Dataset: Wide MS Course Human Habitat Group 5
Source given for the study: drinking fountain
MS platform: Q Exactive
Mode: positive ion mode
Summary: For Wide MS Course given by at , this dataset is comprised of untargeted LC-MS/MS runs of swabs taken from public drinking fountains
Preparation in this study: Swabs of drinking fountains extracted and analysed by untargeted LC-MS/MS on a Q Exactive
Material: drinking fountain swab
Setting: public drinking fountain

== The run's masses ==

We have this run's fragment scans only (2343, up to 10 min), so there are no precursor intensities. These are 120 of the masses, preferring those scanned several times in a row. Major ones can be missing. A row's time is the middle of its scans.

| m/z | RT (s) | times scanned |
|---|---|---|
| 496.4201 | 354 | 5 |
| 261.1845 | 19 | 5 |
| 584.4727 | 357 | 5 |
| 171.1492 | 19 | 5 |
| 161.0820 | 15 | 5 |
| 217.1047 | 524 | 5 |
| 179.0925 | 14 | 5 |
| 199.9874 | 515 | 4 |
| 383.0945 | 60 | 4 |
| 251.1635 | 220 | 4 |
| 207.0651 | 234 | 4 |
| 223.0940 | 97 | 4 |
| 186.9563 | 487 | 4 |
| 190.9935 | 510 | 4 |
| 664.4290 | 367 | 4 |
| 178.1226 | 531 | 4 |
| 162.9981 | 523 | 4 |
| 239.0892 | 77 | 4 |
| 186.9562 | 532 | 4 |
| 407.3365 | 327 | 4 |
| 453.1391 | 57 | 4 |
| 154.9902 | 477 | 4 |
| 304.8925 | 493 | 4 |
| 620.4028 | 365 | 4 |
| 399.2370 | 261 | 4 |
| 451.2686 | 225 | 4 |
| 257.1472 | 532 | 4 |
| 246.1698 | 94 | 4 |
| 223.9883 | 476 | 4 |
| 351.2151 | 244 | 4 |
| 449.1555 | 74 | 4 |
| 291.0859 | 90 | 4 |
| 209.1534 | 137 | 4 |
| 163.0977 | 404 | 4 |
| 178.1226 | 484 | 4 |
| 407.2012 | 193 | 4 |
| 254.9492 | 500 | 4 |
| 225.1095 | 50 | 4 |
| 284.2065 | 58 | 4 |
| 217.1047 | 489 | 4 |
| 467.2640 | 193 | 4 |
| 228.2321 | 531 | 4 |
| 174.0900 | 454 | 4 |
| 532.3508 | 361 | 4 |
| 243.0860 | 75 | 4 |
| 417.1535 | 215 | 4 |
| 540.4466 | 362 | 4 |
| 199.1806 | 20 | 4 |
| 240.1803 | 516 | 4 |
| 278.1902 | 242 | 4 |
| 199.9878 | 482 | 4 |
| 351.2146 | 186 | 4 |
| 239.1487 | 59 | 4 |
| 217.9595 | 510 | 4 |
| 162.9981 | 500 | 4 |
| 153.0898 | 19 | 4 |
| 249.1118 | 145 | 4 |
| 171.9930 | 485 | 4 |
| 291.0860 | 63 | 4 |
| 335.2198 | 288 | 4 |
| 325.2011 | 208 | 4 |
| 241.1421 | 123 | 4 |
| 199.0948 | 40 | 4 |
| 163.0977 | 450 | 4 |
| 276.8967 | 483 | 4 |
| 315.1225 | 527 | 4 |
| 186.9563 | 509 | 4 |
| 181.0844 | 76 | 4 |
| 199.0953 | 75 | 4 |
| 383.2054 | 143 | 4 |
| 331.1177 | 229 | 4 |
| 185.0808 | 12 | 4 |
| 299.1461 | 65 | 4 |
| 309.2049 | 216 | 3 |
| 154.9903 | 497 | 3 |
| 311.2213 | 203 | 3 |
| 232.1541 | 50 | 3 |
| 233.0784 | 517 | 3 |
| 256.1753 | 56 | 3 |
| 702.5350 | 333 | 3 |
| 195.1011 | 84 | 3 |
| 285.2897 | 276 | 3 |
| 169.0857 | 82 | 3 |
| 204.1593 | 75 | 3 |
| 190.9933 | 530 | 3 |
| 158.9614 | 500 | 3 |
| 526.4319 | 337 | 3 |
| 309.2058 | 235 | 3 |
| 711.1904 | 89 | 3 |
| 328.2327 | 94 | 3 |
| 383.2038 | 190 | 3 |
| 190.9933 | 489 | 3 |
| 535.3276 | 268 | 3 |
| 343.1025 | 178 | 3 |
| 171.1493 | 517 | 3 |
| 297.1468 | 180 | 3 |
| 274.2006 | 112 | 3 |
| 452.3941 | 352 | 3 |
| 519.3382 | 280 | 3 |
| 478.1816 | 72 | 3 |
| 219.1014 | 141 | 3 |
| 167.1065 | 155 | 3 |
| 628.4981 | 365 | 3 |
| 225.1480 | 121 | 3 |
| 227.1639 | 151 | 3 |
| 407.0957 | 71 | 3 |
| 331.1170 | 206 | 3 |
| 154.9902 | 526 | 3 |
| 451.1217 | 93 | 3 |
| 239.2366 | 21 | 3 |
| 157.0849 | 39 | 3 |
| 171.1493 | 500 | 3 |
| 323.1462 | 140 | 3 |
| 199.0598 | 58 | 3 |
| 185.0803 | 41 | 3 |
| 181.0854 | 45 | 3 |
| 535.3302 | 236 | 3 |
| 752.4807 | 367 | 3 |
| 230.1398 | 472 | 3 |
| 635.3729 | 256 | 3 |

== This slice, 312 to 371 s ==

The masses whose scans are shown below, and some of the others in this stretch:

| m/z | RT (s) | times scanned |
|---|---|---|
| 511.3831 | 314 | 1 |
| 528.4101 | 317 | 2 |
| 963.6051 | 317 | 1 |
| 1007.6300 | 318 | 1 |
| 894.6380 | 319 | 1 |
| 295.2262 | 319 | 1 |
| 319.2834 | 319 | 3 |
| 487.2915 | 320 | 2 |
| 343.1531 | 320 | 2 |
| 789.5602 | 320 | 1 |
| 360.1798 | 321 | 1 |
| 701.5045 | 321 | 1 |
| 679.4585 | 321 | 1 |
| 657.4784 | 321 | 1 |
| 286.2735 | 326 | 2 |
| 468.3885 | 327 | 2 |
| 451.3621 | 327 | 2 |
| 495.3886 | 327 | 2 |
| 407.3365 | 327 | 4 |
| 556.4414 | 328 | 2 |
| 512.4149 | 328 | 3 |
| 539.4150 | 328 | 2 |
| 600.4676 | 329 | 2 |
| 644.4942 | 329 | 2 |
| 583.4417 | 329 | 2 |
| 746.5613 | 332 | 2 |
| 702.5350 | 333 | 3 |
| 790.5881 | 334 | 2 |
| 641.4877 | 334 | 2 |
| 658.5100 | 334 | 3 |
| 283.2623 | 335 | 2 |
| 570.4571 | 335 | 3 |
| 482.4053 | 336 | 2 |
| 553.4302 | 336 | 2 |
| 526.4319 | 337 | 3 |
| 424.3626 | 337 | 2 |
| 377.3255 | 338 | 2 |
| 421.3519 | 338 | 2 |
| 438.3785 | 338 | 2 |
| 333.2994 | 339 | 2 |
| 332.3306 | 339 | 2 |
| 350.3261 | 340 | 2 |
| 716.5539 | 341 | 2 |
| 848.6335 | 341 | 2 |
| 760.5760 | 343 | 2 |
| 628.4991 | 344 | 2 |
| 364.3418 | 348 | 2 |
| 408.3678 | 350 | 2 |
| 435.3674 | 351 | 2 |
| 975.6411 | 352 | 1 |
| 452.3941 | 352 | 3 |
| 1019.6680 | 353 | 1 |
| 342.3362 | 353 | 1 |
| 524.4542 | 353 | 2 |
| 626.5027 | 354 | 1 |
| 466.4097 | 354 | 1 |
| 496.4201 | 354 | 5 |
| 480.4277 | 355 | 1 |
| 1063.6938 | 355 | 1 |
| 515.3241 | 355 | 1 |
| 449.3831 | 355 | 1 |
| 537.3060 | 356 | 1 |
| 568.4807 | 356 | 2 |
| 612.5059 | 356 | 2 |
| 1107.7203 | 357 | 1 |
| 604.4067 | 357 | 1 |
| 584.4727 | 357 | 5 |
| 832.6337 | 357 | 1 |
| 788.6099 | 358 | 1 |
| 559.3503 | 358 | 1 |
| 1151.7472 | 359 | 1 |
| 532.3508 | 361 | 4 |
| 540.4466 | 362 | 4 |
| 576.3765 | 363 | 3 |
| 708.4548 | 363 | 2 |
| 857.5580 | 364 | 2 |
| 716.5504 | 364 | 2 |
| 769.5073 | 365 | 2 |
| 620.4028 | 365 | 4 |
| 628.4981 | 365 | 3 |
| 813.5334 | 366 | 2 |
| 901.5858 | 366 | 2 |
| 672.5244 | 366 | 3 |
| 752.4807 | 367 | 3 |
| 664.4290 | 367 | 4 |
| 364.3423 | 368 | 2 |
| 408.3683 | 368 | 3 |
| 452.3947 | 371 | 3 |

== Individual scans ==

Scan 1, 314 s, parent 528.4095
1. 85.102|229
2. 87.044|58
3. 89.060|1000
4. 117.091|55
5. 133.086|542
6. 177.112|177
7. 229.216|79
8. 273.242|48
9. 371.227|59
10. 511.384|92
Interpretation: Likely formula C26H54O9 ([M+NH4]+, ion C26H58NO9+). Estimated probability 0.94. Class: Organooxygen compounds.
Assigned peaks: m/z 85.102 C6H13+ | m/z 87.044 C4H7O2+ | m/z 89.060 C4H9O2+ | m/z 117.091 C6H13O2+ | m/z 133.086 C6H13O3+ | m/z 177.112 C8H17O4+ | m/z 229.216 C14H29O2+ | m/z 273.242 C16H33O3+ | m/z 371.227 C16H35O9+ | m/z 511.384 C26H55O9+ (NH3 lost)
Structure candidates for C26H54O9 [M+NH4]+, most likely first: CCCCCCCCCCOCCOCCOCCOCCOCCOCCOCCOCCO (47%) | CC(C)CCCCCCCOCCOCCOCCOCCOCCOCCOCCOCCO (8%) | CCCCCC(CCC)COCCOCCOCCOCCOCCOCCOCCOCCO (4%) | something else (41%)

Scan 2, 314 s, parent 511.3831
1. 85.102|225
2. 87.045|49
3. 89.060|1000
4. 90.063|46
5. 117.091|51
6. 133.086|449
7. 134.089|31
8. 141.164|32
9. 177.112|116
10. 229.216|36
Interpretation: Appears at about the same time as scan 1, and the two masses fit one molecule, C26H54O9, as [M+NH4]+ there and [M+H]+ here. Tentatively CCCCCCCCCCOCCOCCOCCOCCOCCOCCOCCOCCO or a related isomer (C26H54O9, [M+H]+). Estimated probability 0.61.
Assigned peaks: m/z 85.102 C6H13+ | m/z 87.045 C4H7O2+ | m/z 89.060 C4H9O2+ | m/z 117.091 C6H13O2+ | m/z 133.086 C6H13O3+ | m/z 177.112 C8H17O4+

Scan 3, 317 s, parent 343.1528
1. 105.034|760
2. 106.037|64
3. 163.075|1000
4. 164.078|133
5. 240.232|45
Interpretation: Likely Di(propylene glycol) dibenzoate, CC(COCC(C)OC(=O)c1ccccc1)OC(=O)c1ccccc1 or a close isomer (C20H22O5, [M+H]+). Estimated probability 0.84.
Assigned peaks: m/z 105.034 C7H5O+ | m/z 163.075 C10H11O2+
Structure candidates for C20H22O5 [M+H]+, most likely first: Di(propylene glycol) dibenzoate, CC(COCC(C)OC(=O)c1ccccc1)OC(=O)c1ccccc1 (31%) | 2-(2-benzoyloxypropoxy)propyl benzoate, CC(COC(=O)c1ccccc1)OCC(C)OC(=O)c1ccccc1 (11%) | 3-(3-benzoyloxypropoxy)propyl benzoate, O=C(OCCCOCCCOC(=O)c1ccccc1)c1ccccc1 (10%) | 2-(1-benzoyloxypropan-2-yloxy)propyl benzoate, CC(COC(=O)c1ccccc1)OC(C)COC(=O)c1ccccc1 (9%) | something else (39%)

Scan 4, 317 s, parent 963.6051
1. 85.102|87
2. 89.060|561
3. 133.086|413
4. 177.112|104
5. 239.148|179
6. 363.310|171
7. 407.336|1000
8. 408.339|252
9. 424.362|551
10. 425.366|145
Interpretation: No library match. No formula scored well. Small ions: 133.086 C6H13O3+, 89.060 C4H9O2+, 85.102 C6H13+. Possible markers: 133.086 (polyethylene glycol unit), 89.060 (polyethylene glycol unit).

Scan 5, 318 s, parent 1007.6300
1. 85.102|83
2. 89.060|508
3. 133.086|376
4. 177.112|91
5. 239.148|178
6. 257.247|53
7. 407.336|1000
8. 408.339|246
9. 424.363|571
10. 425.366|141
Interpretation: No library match. No formula scored well. Small ions: 133.086 C6H13O3+, 89.060 C4H9O2+, 85.102 C6H13+. Possible markers: 133.086 (polyethylene glycol unit), 89.060 (polyethylene glycol unit).

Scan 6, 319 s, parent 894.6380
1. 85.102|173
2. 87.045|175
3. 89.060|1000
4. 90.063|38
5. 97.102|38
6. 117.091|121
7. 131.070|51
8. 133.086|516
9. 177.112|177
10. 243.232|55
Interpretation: Likely CCCCCCCCCCCOCCOCCOCCOCCOCCOCCOCCOCCOCCOCCOCCOCCOCCOCCOCCOCCO or a close isomer (C43H88O17, [M+NH4]+). Estimated probability 0.70.
Assigned peaks: m/z 85.102 C6H13+ | m/z 87.045 C4H7O2+ | m/z 89.060 C4H9O2+ | m/z 117.091 C6H13O2+ | m/z 131.070 C6H11O3+ | m/z 133.086 C6H13O3+ | m/z 177.112 C8H17O4+ | m/z 243.232 C15H31O2+

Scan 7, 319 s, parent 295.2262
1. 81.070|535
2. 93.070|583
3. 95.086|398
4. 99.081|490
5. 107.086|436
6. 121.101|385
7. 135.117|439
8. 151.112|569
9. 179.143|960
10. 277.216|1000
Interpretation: Tentatively the lipid FA 18:3;O (C18H30O3, [M+H]+). Estimated probability 0.54.
Assigned peaks: m/z 81.070 C6H9+ | m/z 93.070 C7H9+ | m/z 95.086 C7H11+ | m/z 99.081 C6H11O+ | m/z 107.086 C8H11+ | m/z 121.101 C9H13+ | m/z 135.117 C10H15+ | m/z 151.112 C10H15O+ | m/z 179.143 C12H19O+ | m/z 277.216 C18H29O2+ (H2O lost)

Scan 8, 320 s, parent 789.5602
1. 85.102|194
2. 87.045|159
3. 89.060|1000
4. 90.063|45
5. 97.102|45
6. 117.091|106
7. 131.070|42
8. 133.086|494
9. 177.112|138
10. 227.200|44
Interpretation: Tentative composition C39H81O15+. Estimated probability 0.58.
Assigned peaks: m/z 85.102 C6H13+ | m/z 87.045 C4H7O2+ | m/z 89.060 C4H9O2+ | m/z 97.102 C7H13+ | m/z 117.091 C6H13O2+ | m/z 131.070 C6H11O3+ | m/z 133.086 C6H13O3+ | m/z 177.112 C8H17O4+ | m/z 227.200 C14H27O2+
Structure candidates for C39H80O15 [M+H]+, most likely first: CCCCCCCCCCCOCCOCCOCCOCCOCCOCCOCCOCCOCCOCCOCCOCCOCCOCCO (41%) | something else (59%)

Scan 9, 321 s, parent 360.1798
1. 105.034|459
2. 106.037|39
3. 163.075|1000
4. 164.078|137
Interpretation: Comes out with scan 3, and together they fit one molecule, C20H22O5, as [M+H]+ there and [M+NH4]+ here. [M+NH4]+ of C20H22O5; best candidate, uncertain: Di(propylene glycol) dibenzoate, CC(COCC(C)OC(=O)c1ccccc1)OC(=O)c1ccccc1. Estimated probability 0.53.
Assigned peaks: m/z 105.034 C7H5O+ | m/z 163.075 C10H11O2+
Structure candidates for C20H22O5 [M+NH4]+, most likely first: Di(propylene glycol) dibenzoate, CC(COCC(C)OC(=O)c1ccccc1)OC(=O)c1ccccc1 (53%) | 2-(2-benzoyloxypropoxy)propyl benzoate, CC(COC(=O)c1ccccc1)OCC(C)OC(=O)c1ccccc1 (14%) | 2-(1-benzoyloxypropan-2-yloxy)propyl benzoate, CC(COC(=O)c1ccccc1)OC(C)COC(=O)c1ccccc1 (6%) | 3-(3-benzoyloxypropoxy)propyl benzoate, O=C(OCCCOCCCOC(=O)c1ccccc1)c1ccccc1 (4%) | something else (23%)

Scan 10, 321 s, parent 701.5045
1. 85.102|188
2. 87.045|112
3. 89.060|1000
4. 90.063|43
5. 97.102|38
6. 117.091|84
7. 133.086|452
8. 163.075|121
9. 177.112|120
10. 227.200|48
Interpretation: Tentative composition C35H73O13+. Estimated probability 0.56.
Assigned peaks: m/z 85.102 C6H13+ | m/z 87.045 C4H7O2+ | m/z 89.060 C4H9O2+ | m/z 117.091 C6H13O2+ | m/z 133.086 C6H13O3+ | m/z 163.075 C10H11O2+ | m/z 177.112 C8H17O4+ | m/z 227.200 C14H27O2+
Structure candidates for C35H72O13 [M+H]+, most likely first: CCCCCCCCCCCOCCOCCOCCOCCOCCOCCOCCOCCOCCOCCOCCOCCO (40%) | something else (60%)

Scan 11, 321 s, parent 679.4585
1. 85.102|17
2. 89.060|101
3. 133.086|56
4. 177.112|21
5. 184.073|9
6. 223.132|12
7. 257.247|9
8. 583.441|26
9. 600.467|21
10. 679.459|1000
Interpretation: Tentatively CCCCCCCCCCCOCCOCCOCCOCCOCCOCCOCCOCCOCCOCCOCCO or a related isomer (C33H68O12, [M+Na]+). Another ion of the same compound would help confirm this. Estimated probability 0.56.
Assigned peaks: m/z 85.102 C6H13+ | m/z 89.060 C4H9O2+ | m/z 133.086 C6H13O3+ | m/z 177.112 C8H17O4+ | m/z 223.132 C13H19O3+ | m/z 257.247 C16H33O2+ | m/z 583.441 C30H63O10+ (C3H5NaO2 lost) | m/z 679.459 C33H68NaO12+ precursor

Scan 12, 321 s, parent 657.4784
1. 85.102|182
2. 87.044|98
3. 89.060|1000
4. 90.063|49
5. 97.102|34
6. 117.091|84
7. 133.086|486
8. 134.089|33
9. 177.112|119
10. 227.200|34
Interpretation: Elutes with scan 11, and together they fit one molecule, C33H68O12, as [M+Na]+ there and [M+H]+ here. Tentatively CCCCCCCCCCCOCCOCCOCCOCCOCCOCCOCCOCCOCCOCCOCCO or a related isomer (C33H68O12, [M+H]+). Estimated probability 0.52.
Assigned peaks: m/z 85.102 C6H13+ | m/z 87.044 C4H7O2+ | m/z 89.060 C4H9O2+ | m/z 117.091 C6H13O2+ | m/z 133.086 C6H13O3+ | m/z 177.112 C8H17O4+

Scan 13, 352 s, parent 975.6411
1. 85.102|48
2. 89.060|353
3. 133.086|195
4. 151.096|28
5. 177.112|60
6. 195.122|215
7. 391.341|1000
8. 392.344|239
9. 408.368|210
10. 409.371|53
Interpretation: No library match. No formula scored well. Small ions: 133.086 C6H13O3+, 89.060 C4H9O2+. Possible markers: 133.086 (polyethylene glycol unit), 89.060 (polyethylene glycol unit).

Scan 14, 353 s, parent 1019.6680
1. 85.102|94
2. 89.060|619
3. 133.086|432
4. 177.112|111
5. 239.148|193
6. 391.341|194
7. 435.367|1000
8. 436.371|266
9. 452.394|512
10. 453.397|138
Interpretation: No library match. No formula scored well. Small ions: 133.086 C6H13O3+, 89.060 C4H9O2+, 85.102 C6H13+. Possible markers: 133.086 (polyethylene glycol unit), 89.060 (polyethylene glycol unit).

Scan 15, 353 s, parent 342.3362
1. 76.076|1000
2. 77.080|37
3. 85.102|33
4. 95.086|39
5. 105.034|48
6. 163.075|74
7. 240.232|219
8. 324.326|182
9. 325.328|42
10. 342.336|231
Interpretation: Tentatively N-(2-hydroxypropyl)octadecanamide, CCCCCCCCCCCCCCCCCC(=O)NCC(C)O or a related isomer (C21H43NO2, [M+H]+). Estimated probability 0.56.
Assigned peaks: m/z 76.076 C3H10NO+ | m/z 240.232 C15H30NO+ | m/z 324.326 C21H42NO+ (H2O lost) | m/z 342.336 C21H44NO2+ precursor

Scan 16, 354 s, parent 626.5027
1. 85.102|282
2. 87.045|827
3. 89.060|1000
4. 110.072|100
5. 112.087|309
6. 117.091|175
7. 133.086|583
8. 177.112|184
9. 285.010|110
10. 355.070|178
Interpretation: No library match. No formula scored well. Small ions: 133.086 C6H13O3+, 117.091 C6H13O2+, 89.060 C4H9O2+, 87.045 C4H7O2+, 85.102 C6H13+. Possible markers: 133.086 (polyethylene glycol unit), 89.060 (polyethylene glycol unit).

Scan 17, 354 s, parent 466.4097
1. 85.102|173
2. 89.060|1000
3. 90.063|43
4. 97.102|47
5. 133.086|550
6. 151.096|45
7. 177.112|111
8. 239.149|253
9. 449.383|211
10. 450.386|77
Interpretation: Tentatively CCCCCCCCCCCCCCCOCCOCCOCCOCCOCCO or a related isomer (C25H52O6, [M+NH4]+). Estimated probability 0.54.
Assigned peaks: m/z 85.102 C6H13+ | m/z 97.102 C7H13+ | m/z 151.096 C6H15O4+ | m/z 239.149 C10H23O6+ | m/z 449.383 C25H53O6+ (NH3 lost)

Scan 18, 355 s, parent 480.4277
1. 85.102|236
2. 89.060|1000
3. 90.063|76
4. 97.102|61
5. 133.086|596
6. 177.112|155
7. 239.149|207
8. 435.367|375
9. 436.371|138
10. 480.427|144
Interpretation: Tentatively 2-[2-[2-[2-(2-hexadecoxyethoxy)ethoxy]ethoxy]ethoxy]ethanol, CCCCCCCCCCCCCCCCOCCOCCOCCOCCOCCO or a related isomer (C26H54O6, [M+NH4]+). Estimated probability 0.58.
Assigned peaks: m/z 85.102 C6H13+ | m/z 97.102 C7H13+ | m/z 239.149 C10H23O6+ | m/z 435.367 C24H51O6+ (C2H7N lost) | m/z 480.427 C26H58NO6+ precursor

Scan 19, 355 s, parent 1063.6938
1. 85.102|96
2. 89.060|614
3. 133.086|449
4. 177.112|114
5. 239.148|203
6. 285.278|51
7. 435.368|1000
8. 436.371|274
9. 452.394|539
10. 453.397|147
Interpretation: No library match. No formula scored well. Small ions: 133.086 C6H13O3+, 89.060 C4H9O2+, 85.102 C6H13+. Possible markers: 133.086 (polyethylene glycol unit), 89.060 (polyethylene glycol unit).

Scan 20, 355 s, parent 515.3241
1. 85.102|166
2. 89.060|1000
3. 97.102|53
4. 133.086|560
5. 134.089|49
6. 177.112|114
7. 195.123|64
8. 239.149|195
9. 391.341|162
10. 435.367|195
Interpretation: Tentatively CCCCCCCCCCCCCCOCCOCCOCCOCCOCCOS(=O)(=O)O or a related isomer (C24H50O9S, [M+H]+). Estimated probability 0.63.
Assigned peaks: m/z 85.102 C6H13+ | m/z 89.060 C4H9O2+ | m/z 97.102 C7H13+ | m/z 133.086 C6H13O3+ | m/z 177.112 C8H17O4+ | m/z 195.123 C8H19O5+ | m/z 239.149 C10H23O6+ | m/z 391.341 C22H47O5+ | m/z 435.367 C24H51O6+ (SO3 lost)

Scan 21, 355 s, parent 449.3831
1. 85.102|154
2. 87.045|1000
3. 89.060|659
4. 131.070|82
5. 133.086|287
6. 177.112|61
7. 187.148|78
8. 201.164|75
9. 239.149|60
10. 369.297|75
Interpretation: Comes out with scan 17, and the two masses fit one molecule, C25H52O6, as [M+NH4]+ there and [M+H]+ here. Going by this scan only: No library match. Tentative formulas, best first: C25H53O6+, score 0.67. Top candidate: [M+H]+ of C25H52O6. Under C25H53O6+: peaks explained: 239.149 C10H23O6+, 201.164 C15H21+, 187.148 C14H19+, 131.070 C6H11O3+, 87.045 C4H7O2+, 85.102 C6H13+.

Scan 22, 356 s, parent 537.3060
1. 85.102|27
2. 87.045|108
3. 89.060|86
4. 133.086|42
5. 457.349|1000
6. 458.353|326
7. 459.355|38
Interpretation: Elutes with scan 20, and together they fit one molecule, C24H50O9S, as [M+H]+ there and [M+Na]+ here. Likely CCCCCCCCCCCCCCOCCOCCOCCOCCOCCOS(=O)(=O)O or a close isomer (C24H50O9S, [M+Na]+). Estimated probability 0.72.
Assigned peaks: m/z 87.045 C4H7O2+ | m/z 89.060 C4H9O2+ | m/z 133.086 C6H13O3+ | m/z 457.349 C24H50NaO6+ (SO3 lost)

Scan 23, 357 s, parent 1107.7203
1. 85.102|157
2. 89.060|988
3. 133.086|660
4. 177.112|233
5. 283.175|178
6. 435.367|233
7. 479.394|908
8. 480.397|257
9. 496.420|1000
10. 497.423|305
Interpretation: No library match. No formula scored well. Small ions: 133.086 C6H13O3+, 89.060 C4H9O2+, 85.102 C6H13+. Possible markers: 133.086 (polyethylene glycol unit), 89.060 (polyethylene glycol unit).

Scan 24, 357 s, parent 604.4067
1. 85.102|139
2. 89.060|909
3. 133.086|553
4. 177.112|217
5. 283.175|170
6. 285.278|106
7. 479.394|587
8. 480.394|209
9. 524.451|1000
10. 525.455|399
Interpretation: Tentative composition C31H58NO10+. A better scan would help confirm this. Estimated probability 0.80.
Assigned peaks: m/z 85.102 C6H13+ | m/z 89.060 C4H9O2+ | m/z 133.086 C6H13O3+ | m/z 177.112 C8H17O4+ | m/z 283.175 C12H27O7+ | m/z 285.278 C18H37O2+ | m/z 479.394 C26H55O7+

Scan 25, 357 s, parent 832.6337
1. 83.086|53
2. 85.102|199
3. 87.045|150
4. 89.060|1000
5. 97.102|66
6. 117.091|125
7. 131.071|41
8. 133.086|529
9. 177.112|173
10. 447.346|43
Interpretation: Tentatively CCCCCCCCCCCCCCCCOCCOCCOCCOCCOCCOCCOCCOCCOCCOCCOCCOCCOCCO or a related isomer (C42H86O14, [M+NH4]+). Estimated probability 0.52.
Assigned peaks: m/z 83.086 C6H11+ | m/z 85.102 C6H13+ | m/z 87.045 C4H7O2+ | m/z 89.060 C4H9O2+ | m/z 97.102 C7H13+ | m/z 117.091 C6H13O2+ | m/z 131.071 C6H11O3+ | m/z 133.086 C6H13O3+ | m/z 177.112 C8H17O4+ | m/z 447.346 C28H47O4+

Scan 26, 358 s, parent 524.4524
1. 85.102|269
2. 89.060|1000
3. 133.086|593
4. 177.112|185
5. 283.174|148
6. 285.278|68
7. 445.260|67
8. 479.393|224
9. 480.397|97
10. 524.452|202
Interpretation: Tentatively CCCCCCCCCCCCCCCCOCCOCCOCCOCCOCCOCCO or a related isomer (C28H58O7, [M+NH4]+). Estimated probability 0.52.
Assigned peaks: m/z 85.102 C6H13+ | m/z 283.174 C12H27O7+ | m/z 285.278 C18H37O2+ | m/z 479.393 C26H55O7+ (C2H7N lost) | m/z 524.452 C28H62NO7+ precursor
Structure candidates for C28H58O7 [M+NH4]+, most likely first: CCCCCCCCCCCCCCCCOCCOCCOCCOCCOCCOCCO (36%) | something else (64%)

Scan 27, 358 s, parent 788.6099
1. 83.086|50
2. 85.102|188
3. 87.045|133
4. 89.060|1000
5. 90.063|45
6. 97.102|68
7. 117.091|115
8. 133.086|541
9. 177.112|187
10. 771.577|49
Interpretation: Tentatively CCCCCCCCCCCCCCCCOCCOCCOCCOCCOCCOCCOCCOCCOCCOCCOCCOCCO or a related isomer (C40H82O13, [M+NH4]+). Estimated probability 0.52. Class: Organooxygen compounds.
Assigned peaks: m/z 83.086 C6H11+ | m/z 85.102 C6H13+ | m/z 87.045 C4H7O2+ | m/z 89.060 C4H9O2+ | m/z 97.102 C7H13+ | m/z 117.091 C6H13O2+ | m/z 133.086 C6H13O3+ | m/z 177.112 C8H17O4+
Structure candidates for C40H82O13 [M+NH4]+, most likely first: CCCCCCCCCCCCCCCCOCCOCCOCCOCCOCCOCCOCCOCCOCCOCCOCCOCCO (38%) | CCCCCCCCC(CCCCCC)COCCOCCOCCOCCOCCOCCOCCOCCOCCOCCOCCOCCO (5%) | CCCCCCCCCCCCC(CC)COCCOCCOCCOCCOCCOCCOCCOCCOCCOCCOCCOCCO (4%) | something else (53%)

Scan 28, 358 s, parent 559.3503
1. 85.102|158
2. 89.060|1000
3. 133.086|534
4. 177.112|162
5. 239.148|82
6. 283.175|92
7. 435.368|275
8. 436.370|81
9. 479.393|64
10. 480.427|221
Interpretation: Likely formula C26H54O10S ([M+H]+, ion C26H55O10S+). Estimated probability 0.85.
Assigned peaks: m/z 85.102 C6H13+ | m/z 89.060 C4H9O2+ | m/z 133.086 C6H13O3+ | m/z 177.112 C8H17O4+ | m/z 239.148 C10H23O6+ | m/z 283.175 C12H27O7+ | m/z 435.368 C24H51O6+ | m/z 479.393 C26H55O7+ (SO3 lost)
Structure candidates for C26H54O10S [M+H]+, most likely first: CCCCCCCCCCCCCCOCCOCCOCCOCCOCCOCCOS(=O)(=O)O (52%) | something else (48%)

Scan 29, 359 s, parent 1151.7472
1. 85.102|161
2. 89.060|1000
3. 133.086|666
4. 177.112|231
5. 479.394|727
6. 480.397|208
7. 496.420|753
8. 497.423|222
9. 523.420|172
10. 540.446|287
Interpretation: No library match. No formula scored well. Small ions: 133.086 C6H13O3+, 89.060 C4H9O2+, 85.102 C6H13+. Possible markers: 133.086 (polyethylene glycol unit), 89.060 (polyethylene glycol unit).

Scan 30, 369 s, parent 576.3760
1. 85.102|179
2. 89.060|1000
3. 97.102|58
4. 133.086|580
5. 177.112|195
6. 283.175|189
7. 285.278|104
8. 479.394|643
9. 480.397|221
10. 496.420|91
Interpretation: Elutes with scan 28, and together they fit one molecule, C26H54O10S, as [M+H]+ there and [M+NH4]+ here. Tentatively CCCCCCCCCCCCCCOCCOCCOCCOCCOCCOCCOS(=O)(=O)O or a related isomer (C26H54O10S, [M+NH4]+). Estimated probability 0.54. Class: Organic sulfuric acids and derivatives.
Assigned peaks: m/z 85.102 C6H13+ | m/z 89.060 C4H9O2+ | m/z 97.102 C7H13+ | m/z 133.086 C6H13O3+ | m/z 177.112 C8H17O4+ | m/z 283.175 C12H27O7+ | m/z 285.278 C18H37O2+ | m/z 479.394 C26H55O7+ (H3NO3S lost)

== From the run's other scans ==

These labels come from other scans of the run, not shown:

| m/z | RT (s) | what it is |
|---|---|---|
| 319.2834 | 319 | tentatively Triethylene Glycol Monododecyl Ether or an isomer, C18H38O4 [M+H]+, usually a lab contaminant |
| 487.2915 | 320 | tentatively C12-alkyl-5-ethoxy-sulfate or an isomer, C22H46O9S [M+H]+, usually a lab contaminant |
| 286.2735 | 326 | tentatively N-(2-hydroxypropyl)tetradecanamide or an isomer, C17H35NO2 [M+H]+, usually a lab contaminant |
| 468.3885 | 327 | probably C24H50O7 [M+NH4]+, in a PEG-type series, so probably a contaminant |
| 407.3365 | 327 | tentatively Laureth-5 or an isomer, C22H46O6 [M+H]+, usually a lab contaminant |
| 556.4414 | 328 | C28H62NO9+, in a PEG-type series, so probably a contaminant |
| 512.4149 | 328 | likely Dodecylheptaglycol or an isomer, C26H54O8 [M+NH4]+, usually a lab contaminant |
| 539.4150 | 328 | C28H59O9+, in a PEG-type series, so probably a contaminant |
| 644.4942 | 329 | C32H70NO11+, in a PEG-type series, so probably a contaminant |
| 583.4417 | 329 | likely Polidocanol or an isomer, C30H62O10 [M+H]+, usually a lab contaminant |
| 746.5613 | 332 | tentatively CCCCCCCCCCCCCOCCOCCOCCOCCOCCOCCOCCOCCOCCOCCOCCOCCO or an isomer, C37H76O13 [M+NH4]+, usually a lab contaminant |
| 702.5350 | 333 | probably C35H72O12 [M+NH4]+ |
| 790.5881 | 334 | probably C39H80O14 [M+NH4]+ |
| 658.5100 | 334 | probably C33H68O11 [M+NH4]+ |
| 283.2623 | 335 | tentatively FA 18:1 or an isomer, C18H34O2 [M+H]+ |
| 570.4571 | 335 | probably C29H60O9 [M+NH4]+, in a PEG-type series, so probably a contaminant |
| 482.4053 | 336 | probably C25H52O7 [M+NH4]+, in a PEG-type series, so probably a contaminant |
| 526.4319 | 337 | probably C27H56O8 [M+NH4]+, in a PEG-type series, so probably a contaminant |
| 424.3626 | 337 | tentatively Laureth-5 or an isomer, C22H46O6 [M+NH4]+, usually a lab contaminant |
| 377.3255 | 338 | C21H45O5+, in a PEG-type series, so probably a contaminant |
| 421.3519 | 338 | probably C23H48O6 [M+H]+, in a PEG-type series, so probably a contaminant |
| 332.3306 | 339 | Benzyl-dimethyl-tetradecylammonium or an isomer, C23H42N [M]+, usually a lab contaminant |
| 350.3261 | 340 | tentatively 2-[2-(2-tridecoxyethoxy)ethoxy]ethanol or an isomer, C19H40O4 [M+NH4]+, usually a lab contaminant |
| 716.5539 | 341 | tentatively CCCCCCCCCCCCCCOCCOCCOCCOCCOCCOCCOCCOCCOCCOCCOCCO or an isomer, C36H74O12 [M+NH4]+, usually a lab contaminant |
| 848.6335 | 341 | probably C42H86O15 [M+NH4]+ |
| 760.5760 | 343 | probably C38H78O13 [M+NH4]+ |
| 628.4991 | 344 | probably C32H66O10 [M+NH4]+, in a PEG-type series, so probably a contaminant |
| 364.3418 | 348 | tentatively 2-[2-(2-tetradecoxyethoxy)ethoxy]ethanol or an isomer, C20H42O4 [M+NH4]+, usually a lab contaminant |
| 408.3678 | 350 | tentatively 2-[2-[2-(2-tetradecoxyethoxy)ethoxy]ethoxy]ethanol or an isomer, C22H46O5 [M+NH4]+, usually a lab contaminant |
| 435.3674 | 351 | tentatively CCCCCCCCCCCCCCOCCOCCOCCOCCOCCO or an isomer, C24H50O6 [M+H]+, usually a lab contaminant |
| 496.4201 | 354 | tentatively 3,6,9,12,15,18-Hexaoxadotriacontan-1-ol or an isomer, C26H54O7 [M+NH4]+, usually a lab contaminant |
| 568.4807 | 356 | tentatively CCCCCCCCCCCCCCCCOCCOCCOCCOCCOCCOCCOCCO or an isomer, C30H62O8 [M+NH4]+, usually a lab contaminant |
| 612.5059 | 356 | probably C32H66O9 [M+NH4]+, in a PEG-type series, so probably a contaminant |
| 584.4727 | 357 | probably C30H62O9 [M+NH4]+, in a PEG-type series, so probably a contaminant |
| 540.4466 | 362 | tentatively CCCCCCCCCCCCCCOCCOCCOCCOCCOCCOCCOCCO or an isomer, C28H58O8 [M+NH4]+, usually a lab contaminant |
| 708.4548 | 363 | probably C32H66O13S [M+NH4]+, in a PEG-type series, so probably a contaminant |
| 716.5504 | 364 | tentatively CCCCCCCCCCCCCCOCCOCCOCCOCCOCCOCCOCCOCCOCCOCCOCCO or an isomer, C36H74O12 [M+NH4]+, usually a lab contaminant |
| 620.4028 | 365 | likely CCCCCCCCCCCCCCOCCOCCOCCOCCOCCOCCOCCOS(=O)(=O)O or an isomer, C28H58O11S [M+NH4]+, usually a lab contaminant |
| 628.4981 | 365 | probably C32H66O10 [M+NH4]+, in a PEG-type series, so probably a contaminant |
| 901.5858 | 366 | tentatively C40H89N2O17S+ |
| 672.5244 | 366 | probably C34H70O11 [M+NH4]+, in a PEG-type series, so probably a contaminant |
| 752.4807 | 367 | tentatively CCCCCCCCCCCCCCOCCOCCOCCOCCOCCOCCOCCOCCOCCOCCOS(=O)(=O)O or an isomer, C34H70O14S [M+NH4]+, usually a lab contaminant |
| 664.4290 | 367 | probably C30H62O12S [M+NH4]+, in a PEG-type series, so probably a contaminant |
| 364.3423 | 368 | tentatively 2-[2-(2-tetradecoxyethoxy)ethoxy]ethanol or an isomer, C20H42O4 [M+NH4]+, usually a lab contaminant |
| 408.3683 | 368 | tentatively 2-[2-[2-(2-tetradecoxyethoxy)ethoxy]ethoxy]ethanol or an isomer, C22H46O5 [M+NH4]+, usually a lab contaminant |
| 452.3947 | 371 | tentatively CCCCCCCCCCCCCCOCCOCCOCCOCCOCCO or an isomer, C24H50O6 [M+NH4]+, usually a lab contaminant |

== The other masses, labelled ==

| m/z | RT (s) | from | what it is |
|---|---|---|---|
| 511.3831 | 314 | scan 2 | tentatively CCCCCCCCCCOCCOCCOCCOCCOCCOCCOCCOCCO or an isomer, C26H54O9 [M+H]+, usually a lab contaminant |
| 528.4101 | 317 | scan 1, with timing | probably [M+NH4]+ of the molecule that gives 511.3831 (tentatively CCCCCCCCCCOCCOCCOCCOCCOCCOCCOCCOCCO or an isomer), usually a lab contaminant |
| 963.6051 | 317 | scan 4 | unlabelled |
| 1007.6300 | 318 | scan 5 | unlabelled |
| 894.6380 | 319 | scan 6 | likely CCCCCCCCCCCOCCOCCOCCOCCOCCOCCOCCOCCOCCOCCOCCOCCOCCOCCOCCOCCO or an isomer, C43H88O17 [M+NH4]+, usually a lab contaminant |
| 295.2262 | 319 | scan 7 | tentatively FA 18:3;O, C18H30O3 [M+H]+ |
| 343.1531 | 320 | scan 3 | likely Di(propylene glycol) dibenzoate or an isomer, C20H22O5 [M+H]+, usually a lab contaminant |
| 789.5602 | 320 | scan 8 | tentatively C39H81O15+ |
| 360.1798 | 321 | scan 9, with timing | probably [M+NH4]+ of the molecule that gives 343.1531 (likely Di(propylene glycol) dibenzoate or an isomer), usually a lab contaminant |
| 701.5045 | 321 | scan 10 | tentatively C35H73O13+, in a PEG-type series, so probably a contaminant |
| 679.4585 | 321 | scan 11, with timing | probably [M+Na]+ of the molecule that gives 657.4784 (C33H68O12), usually a lab contaminant |
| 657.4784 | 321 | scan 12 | tentatively CCCCCCCCCCCOCCOCCOCCOCCOCCOCCOCCOCCOCCOCCOCCO or an isomer, C33H68O12 [M+H]+, usually a lab contaminant |
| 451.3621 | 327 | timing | probably [M+H]+ of the molecule that gives 468.3885 (C24H50O7), in a PEG-type series, so probably a contaminant |
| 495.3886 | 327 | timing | probably [M+H]+ of the molecule that gives 512.4149 (likely Dodecylheptaglycol or an isomer), usually a lab contaminant |
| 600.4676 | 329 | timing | probably [M+NH4]+ of the molecule that gives 583.4417 (likely Polidocanol or an isomer), usually a lab contaminant |
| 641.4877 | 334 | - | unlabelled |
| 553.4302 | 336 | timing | probably [M+H]+ of the molecule that gives 570.4571 (C29H60O9), in a PEG-type series, so probably a contaminant |
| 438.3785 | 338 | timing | probably [M+NH4]+ of the molecule that gives 421.3519 (C23H48O6), in a PEG-type series, so probably a contaminant |
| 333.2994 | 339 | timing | probably [M+H]+ of the molecule that gives 350.3261 (tentatively 2-[2-(2-tridecoxyethoxy)ethoxy]ethanol or an isomer), usually a lab contaminant |
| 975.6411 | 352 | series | likely an ethoxylated polymer, one of a series with steps of C2H4O |
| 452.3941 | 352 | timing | probably [M+NH4]+ of the molecule that gives 435.3674 (tentatively CCCCCCCCCCCCCCOCCOCCOCCOCCOCCO or an isomer), usually a lab contaminant |
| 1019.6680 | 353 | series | likely an ethoxylated polymer, one of a series with steps of C2H4O |
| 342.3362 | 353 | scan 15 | tentatively N-(2-hydroxypropyl)octadecanamide or an isomer, C21H43NO2 [M+H]+ |
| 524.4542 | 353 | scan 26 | tentatively CCCCCCCCCCCCCCCCOCCOCCOCCOCCOCCOCCO or an isomer, C28H58O7 [M+NH4]+, usually a lab contaminant |
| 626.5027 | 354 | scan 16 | unlabelled |
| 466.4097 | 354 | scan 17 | tentatively CCCCCCCCCCCCCCCOCCOCCOCCOCCOCCO or an isomer, C25H52O6 [M+NH4]+, usually a lab contaminant |
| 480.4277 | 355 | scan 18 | tentatively 2-[2-[2-[2-(2-hexadecoxyethoxy)ethoxy]ethoxy]ethoxy]ethanol or an isomer, C26H54O6 [M+NH4]+, usually a lab contaminant |
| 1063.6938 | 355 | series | likely an ethoxylated polymer, one of a series with steps of C2H4O |
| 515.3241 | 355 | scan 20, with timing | probably [M+H]+ of the molecule that gives 537.3060 (likely CCCCCCCCCCCCCCOCCOCCOCCOCCOCCOS(=O)(=O)O or an isomer), usually a lab contaminant |
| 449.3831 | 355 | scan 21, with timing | probably [M+H]+ of the molecule that gives 466.4097 (tentatively CCCCCCCCCCCCCCCOCCOCCOCCOCCOCCO or an isomer), usually a lab contaminant |
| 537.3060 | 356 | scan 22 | likely CCCCCCCCCCCCCCOCCOCCOCCOCCOCCOS(=O)(=O)O or an isomer, C24H50O9S [M+Na]+, usually a lab contaminant |
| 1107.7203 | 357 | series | likely an ethoxylated polymer, one of a series with steps of C2H4O |
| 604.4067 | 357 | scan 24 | tentatively C31H58NO10+, in a PEG-type series, so probably a contaminant |
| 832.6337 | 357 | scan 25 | tentatively CCCCCCCCCCCCCCCCOCCOCCOCCOCCOCCOCCOCCOCCOCCOCCOCCOCCOCCO or an isomer, C42H86O14 [M+NH4]+, usually a lab contaminant |
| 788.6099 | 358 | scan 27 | tentatively CCCCCCCCCCCCCCCCOCCOCCOCCOCCOCCOCCOCCOCCOCCOCCOCCOCCO or an isomer, C40H82O13 [M+NH4]+, usually a lab contaminant |
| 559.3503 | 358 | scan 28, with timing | probably [M+H]+ of the molecule that gives 576.3765 (tentatively CCCCCCCCCCCCCCOCCOCCOCCOCCOCCOCCOS(=O)(=O)O or an isomer), usually a lab contaminant |
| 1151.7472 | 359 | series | likely an ethoxylated polymer, one of a series with steps of C2H4O |
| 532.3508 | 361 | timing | probably [M+NH4]+ of the molecule that gives 537.3060 (likely CCCCCCCCCCCCCCOCCOCCOCCOCCOCCOS(=O)(=O)O or an isomer), usually a lab contaminant |
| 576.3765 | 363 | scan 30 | tentatively CCCCCCCCCCCCCCOCCOCCOCCOCCOCCOCCOS(=O)(=O)O or an isomer, C26H54O10S [M+NH4]+, usually a lab contaminant |
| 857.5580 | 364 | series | likely an ethoxylated polymer, one of a series with steps of C2H4O |
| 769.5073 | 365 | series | likely an ethoxylated polymer, one of a series with steps of C2H4O |
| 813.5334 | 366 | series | likely an ethoxylated polymer, one of a series with steps of C2H4O |

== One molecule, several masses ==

- At 314 s, 2 masses probably come from one molecule, tentatively CCCCCCCCCCOCCOCCOCCOCCOCCOCCOCCOCCO or an isomer (C26H54O9), usually a lab contaminant: 511.3831 [M+H]+ and 528.4101 [M+NH4]+.
- At 320 s, 2 masses probably come from one molecule, likely Di(propylene glycol) dibenzoate or an isomer (C20H22O5), usually a lab contaminant: 343.1531 [M+H]+ and 360.1798 [M+NH4]+.
- At 321 s, 2 masses probably come from one molecule, tentatively CCCCCCCCCCCOCCOCCOCCOCCOCCOCCOCCOCCOCCOCCOCCO or an isomer (C33H68O12), usually a lab contaminant: 657.4784 [M+H]+ and 679.4585 [M+Na]+.
- At 327 s, 2 masses probably come from one molecule, C24H50O7, in a PEG-type series, so probably a contaminant: 468.3885 [M+NH4]+ and 451.3621 [M+H]+.
- At 328 s, 2 masses probably come from one molecule, likely Dodecylheptaglycol or an isomer (C26H54O8), usually a lab contaminant: 512.4149 [M+NH4]+ and 495.3886 [M+H]+.
- At 329 s, 2 masses probably come from one molecule, likely Polidocanol or an isomer (C30H62O10), usually a lab contaminant: 583.4417 [M+H]+ and 600.4676 [M+NH4]+.
- At 335 s, 2 masses probably come from one molecule, C29H60O9, in a PEG-type series, so probably a contaminant: 570.4571 [M+NH4]+ and 553.4302 [M+H]+.
- At 338 s, 2 masses probably come from one molecule, C23H48O6, in a PEG-type series, so probably a contaminant: 421.3519 [M+H]+ and 438.3785 [M+NH4]+.
- At 340 s, 2 masses probably come from one molecule, tentatively 2-[2-(2-tridecoxyethoxy)ethoxy]ethanol or an isomer (C19H40O4), usually a lab contaminant: 350.3261 [M+NH4]+ and 333.2994 [M+H]+.
- At 351 s, 2 masses probably come from one molecule, tentatively CCCCCCCCCCCCCCOCCOCCOCCOCCOCCO or an isomer (C24H50O6), usually a lab contaminant: 435.3674 [M+H]+ and 452.3941 [M+NH4]+.
- At 354 s, 2 masses probably come from one molecule, tentatively CCCCCCCCCCCCCCCOCCOCCOCCOCCOCCO or an isomer (C25H52O6), usually a lab contaminant: 466.4097 [M+NH4]+ and 449.3831 [M+H]+.
- At 356 s, 3 masses probably come from one molecule, likely CCCCCCCCCCCCCCOCCOCCOCCOCCOCCOS(=O)(=O)O or an isomer (C24H50O9S), usually a lab contaminant: 537.3060 [M+Na]+, 515.3241 [M+H]+ and 532.3508 [M+NH4]+.
- At 363 s, 2 masses probably come from one molecule, tentatively CCCCCCCCCCCCCCOCCOCCOCCOCCOCCOCCOS(=O)(=O)O or an isomer (C26H54O10S), usually a lab contaminant: 576.3765 [M+NH4]+ and 559.3503 [M+H]+.